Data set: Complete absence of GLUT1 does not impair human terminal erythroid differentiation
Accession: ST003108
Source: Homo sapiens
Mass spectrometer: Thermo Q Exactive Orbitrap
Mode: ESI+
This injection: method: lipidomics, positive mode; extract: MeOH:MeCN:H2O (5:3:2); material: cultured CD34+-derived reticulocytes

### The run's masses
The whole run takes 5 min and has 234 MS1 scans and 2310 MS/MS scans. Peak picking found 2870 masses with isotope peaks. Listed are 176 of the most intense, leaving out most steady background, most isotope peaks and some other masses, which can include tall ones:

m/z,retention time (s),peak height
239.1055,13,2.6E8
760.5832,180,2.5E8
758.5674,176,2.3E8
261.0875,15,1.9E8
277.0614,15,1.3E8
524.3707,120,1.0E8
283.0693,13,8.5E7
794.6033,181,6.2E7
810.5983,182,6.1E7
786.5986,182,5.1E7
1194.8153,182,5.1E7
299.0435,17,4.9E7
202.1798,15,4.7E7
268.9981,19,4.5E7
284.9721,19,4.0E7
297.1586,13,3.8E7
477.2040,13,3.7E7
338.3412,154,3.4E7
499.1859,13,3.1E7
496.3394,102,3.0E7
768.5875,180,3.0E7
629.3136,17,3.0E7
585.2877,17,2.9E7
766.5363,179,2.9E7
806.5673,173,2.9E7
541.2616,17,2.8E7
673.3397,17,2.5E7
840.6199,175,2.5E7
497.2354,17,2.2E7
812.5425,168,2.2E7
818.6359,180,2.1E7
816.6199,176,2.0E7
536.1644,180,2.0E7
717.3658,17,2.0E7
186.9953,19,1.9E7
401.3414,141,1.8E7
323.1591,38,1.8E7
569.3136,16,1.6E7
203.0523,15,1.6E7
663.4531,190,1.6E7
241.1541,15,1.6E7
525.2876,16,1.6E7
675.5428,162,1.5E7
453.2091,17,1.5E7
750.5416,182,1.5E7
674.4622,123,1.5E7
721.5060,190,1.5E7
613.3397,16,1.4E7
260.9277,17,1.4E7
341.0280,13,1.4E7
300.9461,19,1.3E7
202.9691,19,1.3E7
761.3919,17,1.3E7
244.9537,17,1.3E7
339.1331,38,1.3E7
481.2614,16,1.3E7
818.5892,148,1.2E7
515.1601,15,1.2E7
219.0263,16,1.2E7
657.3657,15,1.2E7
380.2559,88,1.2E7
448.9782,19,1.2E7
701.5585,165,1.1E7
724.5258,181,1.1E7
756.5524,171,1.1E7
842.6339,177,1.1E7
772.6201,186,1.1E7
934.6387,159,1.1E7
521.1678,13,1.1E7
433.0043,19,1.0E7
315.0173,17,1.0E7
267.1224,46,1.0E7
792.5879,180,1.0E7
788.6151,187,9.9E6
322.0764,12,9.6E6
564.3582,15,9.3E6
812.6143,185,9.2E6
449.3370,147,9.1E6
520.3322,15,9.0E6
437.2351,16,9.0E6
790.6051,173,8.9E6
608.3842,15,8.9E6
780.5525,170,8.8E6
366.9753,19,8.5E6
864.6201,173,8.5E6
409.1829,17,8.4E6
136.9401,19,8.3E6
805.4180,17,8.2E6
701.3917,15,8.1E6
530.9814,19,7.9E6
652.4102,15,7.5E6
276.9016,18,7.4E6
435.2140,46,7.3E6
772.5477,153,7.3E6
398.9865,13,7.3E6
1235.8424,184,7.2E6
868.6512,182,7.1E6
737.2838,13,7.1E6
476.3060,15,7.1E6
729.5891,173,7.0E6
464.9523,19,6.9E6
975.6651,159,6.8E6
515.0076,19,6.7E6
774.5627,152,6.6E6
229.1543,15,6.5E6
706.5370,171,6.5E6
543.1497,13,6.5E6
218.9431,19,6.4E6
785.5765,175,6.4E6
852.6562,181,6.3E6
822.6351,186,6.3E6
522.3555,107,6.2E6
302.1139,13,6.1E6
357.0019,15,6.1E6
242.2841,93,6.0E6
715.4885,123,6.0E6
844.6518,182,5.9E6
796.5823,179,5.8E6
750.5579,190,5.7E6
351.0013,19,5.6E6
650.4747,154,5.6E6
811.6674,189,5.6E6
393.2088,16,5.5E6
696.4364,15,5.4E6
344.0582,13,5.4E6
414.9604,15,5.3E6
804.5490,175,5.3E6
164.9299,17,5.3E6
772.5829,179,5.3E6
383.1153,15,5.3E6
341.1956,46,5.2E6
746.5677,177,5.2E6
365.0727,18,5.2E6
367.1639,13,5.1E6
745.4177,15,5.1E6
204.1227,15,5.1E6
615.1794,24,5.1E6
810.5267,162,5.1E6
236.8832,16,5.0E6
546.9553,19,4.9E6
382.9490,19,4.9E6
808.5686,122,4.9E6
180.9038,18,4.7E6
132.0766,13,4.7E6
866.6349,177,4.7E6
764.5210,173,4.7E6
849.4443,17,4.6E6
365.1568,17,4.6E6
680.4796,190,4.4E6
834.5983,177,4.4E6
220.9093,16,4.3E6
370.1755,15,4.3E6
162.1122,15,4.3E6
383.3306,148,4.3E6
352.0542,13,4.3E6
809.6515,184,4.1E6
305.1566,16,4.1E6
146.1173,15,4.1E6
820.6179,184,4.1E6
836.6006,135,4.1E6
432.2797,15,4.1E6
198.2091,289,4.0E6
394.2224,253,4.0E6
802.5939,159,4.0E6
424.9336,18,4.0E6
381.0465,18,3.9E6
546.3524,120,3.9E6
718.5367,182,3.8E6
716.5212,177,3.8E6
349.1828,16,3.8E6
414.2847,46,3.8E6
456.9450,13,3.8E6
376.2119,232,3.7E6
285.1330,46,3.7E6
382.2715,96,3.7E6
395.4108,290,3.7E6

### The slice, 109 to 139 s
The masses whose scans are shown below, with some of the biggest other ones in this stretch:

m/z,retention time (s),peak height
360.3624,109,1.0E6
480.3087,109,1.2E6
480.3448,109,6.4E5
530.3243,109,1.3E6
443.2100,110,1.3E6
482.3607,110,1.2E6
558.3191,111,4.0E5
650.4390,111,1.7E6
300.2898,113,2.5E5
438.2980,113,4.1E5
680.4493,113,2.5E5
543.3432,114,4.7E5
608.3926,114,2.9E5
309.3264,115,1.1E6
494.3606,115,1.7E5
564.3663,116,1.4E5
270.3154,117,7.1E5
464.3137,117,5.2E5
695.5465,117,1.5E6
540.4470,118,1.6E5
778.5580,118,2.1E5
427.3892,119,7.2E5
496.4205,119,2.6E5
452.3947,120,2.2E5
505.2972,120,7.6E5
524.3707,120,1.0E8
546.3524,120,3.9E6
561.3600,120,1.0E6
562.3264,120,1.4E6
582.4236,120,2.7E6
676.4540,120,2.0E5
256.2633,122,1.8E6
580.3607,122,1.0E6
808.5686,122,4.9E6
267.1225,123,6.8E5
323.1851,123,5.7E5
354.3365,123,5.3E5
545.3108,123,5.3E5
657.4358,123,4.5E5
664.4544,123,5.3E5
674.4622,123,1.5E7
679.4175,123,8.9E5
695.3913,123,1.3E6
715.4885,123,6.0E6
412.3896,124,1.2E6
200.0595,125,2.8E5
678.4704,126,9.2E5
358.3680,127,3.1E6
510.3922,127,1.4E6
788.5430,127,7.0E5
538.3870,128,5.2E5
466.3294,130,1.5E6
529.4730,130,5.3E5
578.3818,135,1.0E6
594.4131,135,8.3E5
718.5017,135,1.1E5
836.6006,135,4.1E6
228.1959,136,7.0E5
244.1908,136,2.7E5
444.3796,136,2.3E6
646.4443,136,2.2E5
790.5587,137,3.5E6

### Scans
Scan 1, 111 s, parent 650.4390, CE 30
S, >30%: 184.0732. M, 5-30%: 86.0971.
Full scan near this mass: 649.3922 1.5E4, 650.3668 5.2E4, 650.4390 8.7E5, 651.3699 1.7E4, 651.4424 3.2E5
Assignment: Tentatively the lipid PC 25:1;O (C33H65NO9P, [M]+).
Annotated peaks:
- 86.0971 C5H12N+
- 184.0732 C5H15NO4P+

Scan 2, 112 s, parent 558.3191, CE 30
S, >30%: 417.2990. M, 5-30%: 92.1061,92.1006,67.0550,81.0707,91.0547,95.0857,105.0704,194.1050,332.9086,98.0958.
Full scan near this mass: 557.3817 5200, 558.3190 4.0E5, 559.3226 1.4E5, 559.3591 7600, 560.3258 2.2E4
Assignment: Ion formula probably C28H49NO8P+.

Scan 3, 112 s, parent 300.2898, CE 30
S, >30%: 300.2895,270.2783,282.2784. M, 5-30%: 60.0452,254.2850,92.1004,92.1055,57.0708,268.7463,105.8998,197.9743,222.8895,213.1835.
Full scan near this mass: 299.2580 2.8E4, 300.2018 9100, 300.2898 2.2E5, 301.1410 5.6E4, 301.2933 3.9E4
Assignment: Ion formula C18H38NO2+; adduct and structure open.

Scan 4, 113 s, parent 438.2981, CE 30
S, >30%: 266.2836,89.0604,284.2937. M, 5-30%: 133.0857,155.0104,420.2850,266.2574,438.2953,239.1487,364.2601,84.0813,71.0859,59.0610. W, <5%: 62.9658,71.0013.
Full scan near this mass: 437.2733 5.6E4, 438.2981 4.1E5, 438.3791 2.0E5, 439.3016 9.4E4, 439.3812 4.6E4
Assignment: Ion formula C21H45NO6P+; adduct and structure open. This scan alone may not settle the call.

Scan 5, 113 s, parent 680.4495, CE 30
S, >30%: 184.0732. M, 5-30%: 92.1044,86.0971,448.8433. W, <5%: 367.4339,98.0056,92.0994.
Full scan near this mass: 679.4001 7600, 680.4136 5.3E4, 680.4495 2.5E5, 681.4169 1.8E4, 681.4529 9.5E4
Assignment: Likely the lipid PC 26:1;O2 (C34H67NO10P, [M]+).
Annotated peaks:
- 86.0971 C5H12N+
- 184.0732 C5H15NO4P+

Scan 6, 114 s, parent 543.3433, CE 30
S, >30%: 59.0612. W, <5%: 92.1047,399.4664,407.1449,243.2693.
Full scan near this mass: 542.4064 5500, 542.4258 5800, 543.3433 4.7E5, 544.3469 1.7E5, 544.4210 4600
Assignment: Ion formula probably C31H47N2O6+. Another ion of the same compound would help confirm this.
Annotated peaks:
- 59.0612 C2H7N2+

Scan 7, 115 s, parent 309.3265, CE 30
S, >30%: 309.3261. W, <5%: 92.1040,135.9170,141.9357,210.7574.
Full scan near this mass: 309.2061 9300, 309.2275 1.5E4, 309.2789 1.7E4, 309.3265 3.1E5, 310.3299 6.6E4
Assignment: Ion formula probably C20H41N2+. Another ion of the same compound would help confirm this.

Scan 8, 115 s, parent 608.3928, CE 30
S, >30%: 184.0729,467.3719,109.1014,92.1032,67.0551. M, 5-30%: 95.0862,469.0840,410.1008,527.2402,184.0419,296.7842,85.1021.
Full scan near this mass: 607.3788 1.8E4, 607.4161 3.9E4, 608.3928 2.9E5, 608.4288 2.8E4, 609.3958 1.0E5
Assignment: Ion formula probably C30H59NO9P+.

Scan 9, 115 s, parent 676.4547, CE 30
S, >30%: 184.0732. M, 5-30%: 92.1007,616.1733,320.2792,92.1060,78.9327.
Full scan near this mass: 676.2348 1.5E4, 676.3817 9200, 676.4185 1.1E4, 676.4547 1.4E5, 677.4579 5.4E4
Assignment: Likely formula C35H66NO9P ([M+H]+, ion C35H67NO9P+). Likely class: Glycerophospholipids.
Annotated peaks:
- 184.0732 C5H15NO4P+

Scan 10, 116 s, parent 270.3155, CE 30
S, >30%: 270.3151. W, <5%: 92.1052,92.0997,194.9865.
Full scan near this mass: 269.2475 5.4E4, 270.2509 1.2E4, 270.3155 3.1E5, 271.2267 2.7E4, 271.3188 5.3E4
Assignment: Ion formula probably C18H40N+.

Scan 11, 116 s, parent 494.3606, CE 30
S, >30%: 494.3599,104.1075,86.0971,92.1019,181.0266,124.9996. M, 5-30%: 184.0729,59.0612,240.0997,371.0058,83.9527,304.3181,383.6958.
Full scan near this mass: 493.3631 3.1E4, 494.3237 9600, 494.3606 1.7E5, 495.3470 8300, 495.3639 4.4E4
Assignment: Tentatively the lipid LPC O-17:1 (C25H52NO6P, [M+H]+).
Annotated peaks:
- 86.0971 C5H12N+
- 104.1075 C5H14NO+
- 124.9996 C2H6O4P+
- 181.0266 C5H10O5P+
- 240.0997 C8H19NO5P+
- 494.3599 precursor

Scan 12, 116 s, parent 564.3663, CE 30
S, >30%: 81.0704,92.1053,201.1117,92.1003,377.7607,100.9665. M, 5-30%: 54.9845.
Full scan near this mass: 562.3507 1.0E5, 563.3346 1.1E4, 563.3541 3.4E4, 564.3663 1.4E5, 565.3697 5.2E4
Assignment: Ion formula C28H55NO8P+; adduct and structure open. This scan alone may not settle the call.

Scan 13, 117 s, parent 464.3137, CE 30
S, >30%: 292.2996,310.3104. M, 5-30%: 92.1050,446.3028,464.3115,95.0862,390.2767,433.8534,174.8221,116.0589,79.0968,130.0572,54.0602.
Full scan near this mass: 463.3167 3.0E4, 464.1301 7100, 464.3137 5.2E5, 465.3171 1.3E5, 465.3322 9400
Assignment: Ion formula C23H47NO6P+; adduct and structure open.

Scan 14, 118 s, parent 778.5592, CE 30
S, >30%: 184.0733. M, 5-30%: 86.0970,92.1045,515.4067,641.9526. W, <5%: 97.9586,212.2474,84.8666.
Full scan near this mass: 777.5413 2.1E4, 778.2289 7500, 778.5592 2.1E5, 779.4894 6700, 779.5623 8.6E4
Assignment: Ion formula probably C41H81NO10P+. This scan alone may not settle the call.
Annotated peaks:
- 86.0970 C5H12N+
- 184.0733 C5H15NO4P+

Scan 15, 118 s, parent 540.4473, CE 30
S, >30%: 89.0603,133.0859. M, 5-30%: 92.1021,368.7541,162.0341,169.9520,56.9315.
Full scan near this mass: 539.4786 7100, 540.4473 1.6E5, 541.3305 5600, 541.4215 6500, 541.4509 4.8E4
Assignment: Likely formula C28H58O8 ([M+NH4]+, ion C28H62NO8+). Likely class: Organooxygen compounds.
Possible structures for C28H58O8 [M+NH4]+ (probability):
- 0.49 CCCCCCCCCCCCCCOCCOCCOCCOCCOCCOCCOCCO
- 0.51 other

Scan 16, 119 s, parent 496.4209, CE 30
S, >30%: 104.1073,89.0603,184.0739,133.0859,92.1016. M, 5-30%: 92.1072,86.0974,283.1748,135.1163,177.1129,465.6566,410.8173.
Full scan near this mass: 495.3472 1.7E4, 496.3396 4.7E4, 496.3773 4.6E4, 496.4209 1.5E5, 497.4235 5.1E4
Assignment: Formula: undetermined. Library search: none.

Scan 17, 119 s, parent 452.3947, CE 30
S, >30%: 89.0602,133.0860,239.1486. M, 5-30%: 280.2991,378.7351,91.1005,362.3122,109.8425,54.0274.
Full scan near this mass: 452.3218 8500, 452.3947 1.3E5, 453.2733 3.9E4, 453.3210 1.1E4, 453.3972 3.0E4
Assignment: Tentatively CCCCCCCCCCCCCCOCCOCCOCCOCCOCCO or a related isomer (C24H50O6, [M+NH4]+). Likely class: Organooxygen compounds. This scan alone may not settle the call.

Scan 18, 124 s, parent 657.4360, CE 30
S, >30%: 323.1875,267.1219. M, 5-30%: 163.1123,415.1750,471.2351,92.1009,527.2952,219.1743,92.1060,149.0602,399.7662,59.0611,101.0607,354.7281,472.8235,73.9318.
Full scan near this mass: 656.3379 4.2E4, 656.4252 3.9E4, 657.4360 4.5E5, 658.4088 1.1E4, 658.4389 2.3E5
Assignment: Likely formula C39H60O8 ([M+H]+, ion C39H61O8+).

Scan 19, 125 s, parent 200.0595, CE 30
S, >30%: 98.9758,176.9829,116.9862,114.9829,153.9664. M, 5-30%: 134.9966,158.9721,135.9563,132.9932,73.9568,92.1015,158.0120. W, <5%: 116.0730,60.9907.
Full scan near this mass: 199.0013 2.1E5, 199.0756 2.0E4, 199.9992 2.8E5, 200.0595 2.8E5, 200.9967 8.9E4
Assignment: Reads as calcium adduct ion (CaC8H13N2Na+). The spectrum may be mixed.

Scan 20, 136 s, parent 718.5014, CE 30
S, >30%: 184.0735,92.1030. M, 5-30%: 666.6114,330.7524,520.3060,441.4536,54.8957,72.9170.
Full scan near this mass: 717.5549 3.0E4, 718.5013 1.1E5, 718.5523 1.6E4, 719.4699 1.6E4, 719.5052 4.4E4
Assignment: Ion formula probably C38H73NO9P+.

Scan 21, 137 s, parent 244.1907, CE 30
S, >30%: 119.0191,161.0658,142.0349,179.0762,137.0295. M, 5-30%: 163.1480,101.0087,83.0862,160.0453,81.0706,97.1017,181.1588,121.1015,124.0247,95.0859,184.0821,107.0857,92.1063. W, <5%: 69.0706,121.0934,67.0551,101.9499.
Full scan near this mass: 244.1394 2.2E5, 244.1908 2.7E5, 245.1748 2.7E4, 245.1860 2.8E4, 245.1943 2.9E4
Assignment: Ion formula probably C13H26NO3+. The call may need more than this one scan. Some main peaks are unassigned, so the spectrum may be mixed.

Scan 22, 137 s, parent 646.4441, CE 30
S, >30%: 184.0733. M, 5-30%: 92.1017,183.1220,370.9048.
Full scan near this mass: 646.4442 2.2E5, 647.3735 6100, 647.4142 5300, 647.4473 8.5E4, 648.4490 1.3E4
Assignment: Likely the lipid PC 26:2 (C34H64NO8P, [M+H]+).
Annotated peaks:
- 184.0733 C5H15NO4P+

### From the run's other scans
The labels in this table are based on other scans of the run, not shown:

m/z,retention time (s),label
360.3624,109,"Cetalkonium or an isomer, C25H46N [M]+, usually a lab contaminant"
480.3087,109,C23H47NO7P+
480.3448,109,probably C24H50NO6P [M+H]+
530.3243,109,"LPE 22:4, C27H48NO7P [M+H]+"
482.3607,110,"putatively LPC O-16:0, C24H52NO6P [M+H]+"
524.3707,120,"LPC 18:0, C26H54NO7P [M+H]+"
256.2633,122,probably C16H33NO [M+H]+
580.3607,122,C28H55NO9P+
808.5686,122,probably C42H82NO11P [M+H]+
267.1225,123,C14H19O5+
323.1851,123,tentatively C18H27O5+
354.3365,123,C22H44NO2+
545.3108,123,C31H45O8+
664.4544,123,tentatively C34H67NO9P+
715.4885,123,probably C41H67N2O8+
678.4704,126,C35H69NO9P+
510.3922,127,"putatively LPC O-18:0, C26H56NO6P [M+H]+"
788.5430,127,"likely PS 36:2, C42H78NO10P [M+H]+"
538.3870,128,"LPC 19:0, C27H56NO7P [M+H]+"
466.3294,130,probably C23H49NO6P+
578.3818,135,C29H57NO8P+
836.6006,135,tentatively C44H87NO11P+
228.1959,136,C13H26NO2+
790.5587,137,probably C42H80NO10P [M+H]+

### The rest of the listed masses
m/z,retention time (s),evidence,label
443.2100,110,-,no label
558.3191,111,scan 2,tentatively C28H49NO8P+
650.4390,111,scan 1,"tentatively PC 25:1;O, C33H65NO9P [M]+"
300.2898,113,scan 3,probably C18H38NO2+
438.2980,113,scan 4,probably C21H45NO6P+
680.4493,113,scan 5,"likely PC 26:1;O2, C34H67NO10P [M]+"
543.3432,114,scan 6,tentatively C31H47N2O6+
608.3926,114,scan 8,tentatively C30H59NO9P+
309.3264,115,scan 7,tentatively C20H41N2+
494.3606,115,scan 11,"tentatively LPC O-17:1, C25H52NO6P [M+H]+"
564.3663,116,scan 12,probably C28H55NO8P+
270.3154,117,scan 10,tentatively C18H40N+
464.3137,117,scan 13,probably C23H47NO6P+
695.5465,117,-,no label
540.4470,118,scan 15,probably C28H58O8 [M+NH4]+
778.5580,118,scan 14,tentatively C41H81NO10P+
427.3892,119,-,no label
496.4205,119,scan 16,no label
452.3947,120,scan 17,"tentatively CCCCCCCCCCCCCCOCCOCCOCCOCCOCCO or an isomer, C24H50O6 [M+NH4]+, usually a lab contaminant"
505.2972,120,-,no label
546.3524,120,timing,probably [M+Na]+ of the molecule that gives 524.3707 (LPC 18:0)
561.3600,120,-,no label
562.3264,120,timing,probably [M+K]+ of the molecule that gives 524.3707 (LPC 18:0)
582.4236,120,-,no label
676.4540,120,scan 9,probably C35H66NO9P [M+H]+
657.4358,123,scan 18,probably C39H60O8 [M+H]+
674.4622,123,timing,probably [M+NH4]+ of the molecule that gives 657.4358 (C39H60O8)
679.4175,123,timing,probably [M+Na]+ of the molecule that gives 657.4358 (C39H60O8)
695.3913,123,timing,probably [M+K]+ of the molecule that gives 657.4358 (C39H60O8)
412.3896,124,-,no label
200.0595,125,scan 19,probably a calcium adduct ion
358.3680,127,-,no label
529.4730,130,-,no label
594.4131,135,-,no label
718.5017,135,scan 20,tentatively C38H73NO9P+
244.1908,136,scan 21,tentatively C13H26NO3+ (the spectrum may be mixed)
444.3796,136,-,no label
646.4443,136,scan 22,"likely PC 26:2, C34H64NO8P [M+H]+"

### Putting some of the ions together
- At 120 s, 3 masses probably come from one molecule, LPC 18:0 (C26H54NO7P): 524.3707 [M+H]+, 546.3524 [M+Na]+ and 562.3264 [M+K]+.
- At 123 s, 4 masses probably come from one molecule, C39H60O8: 657.4358 [M+H]+, 679.4175 [M+Na]+, 674.4622 [M+NH4]+ and 695.3913 [M+K]+.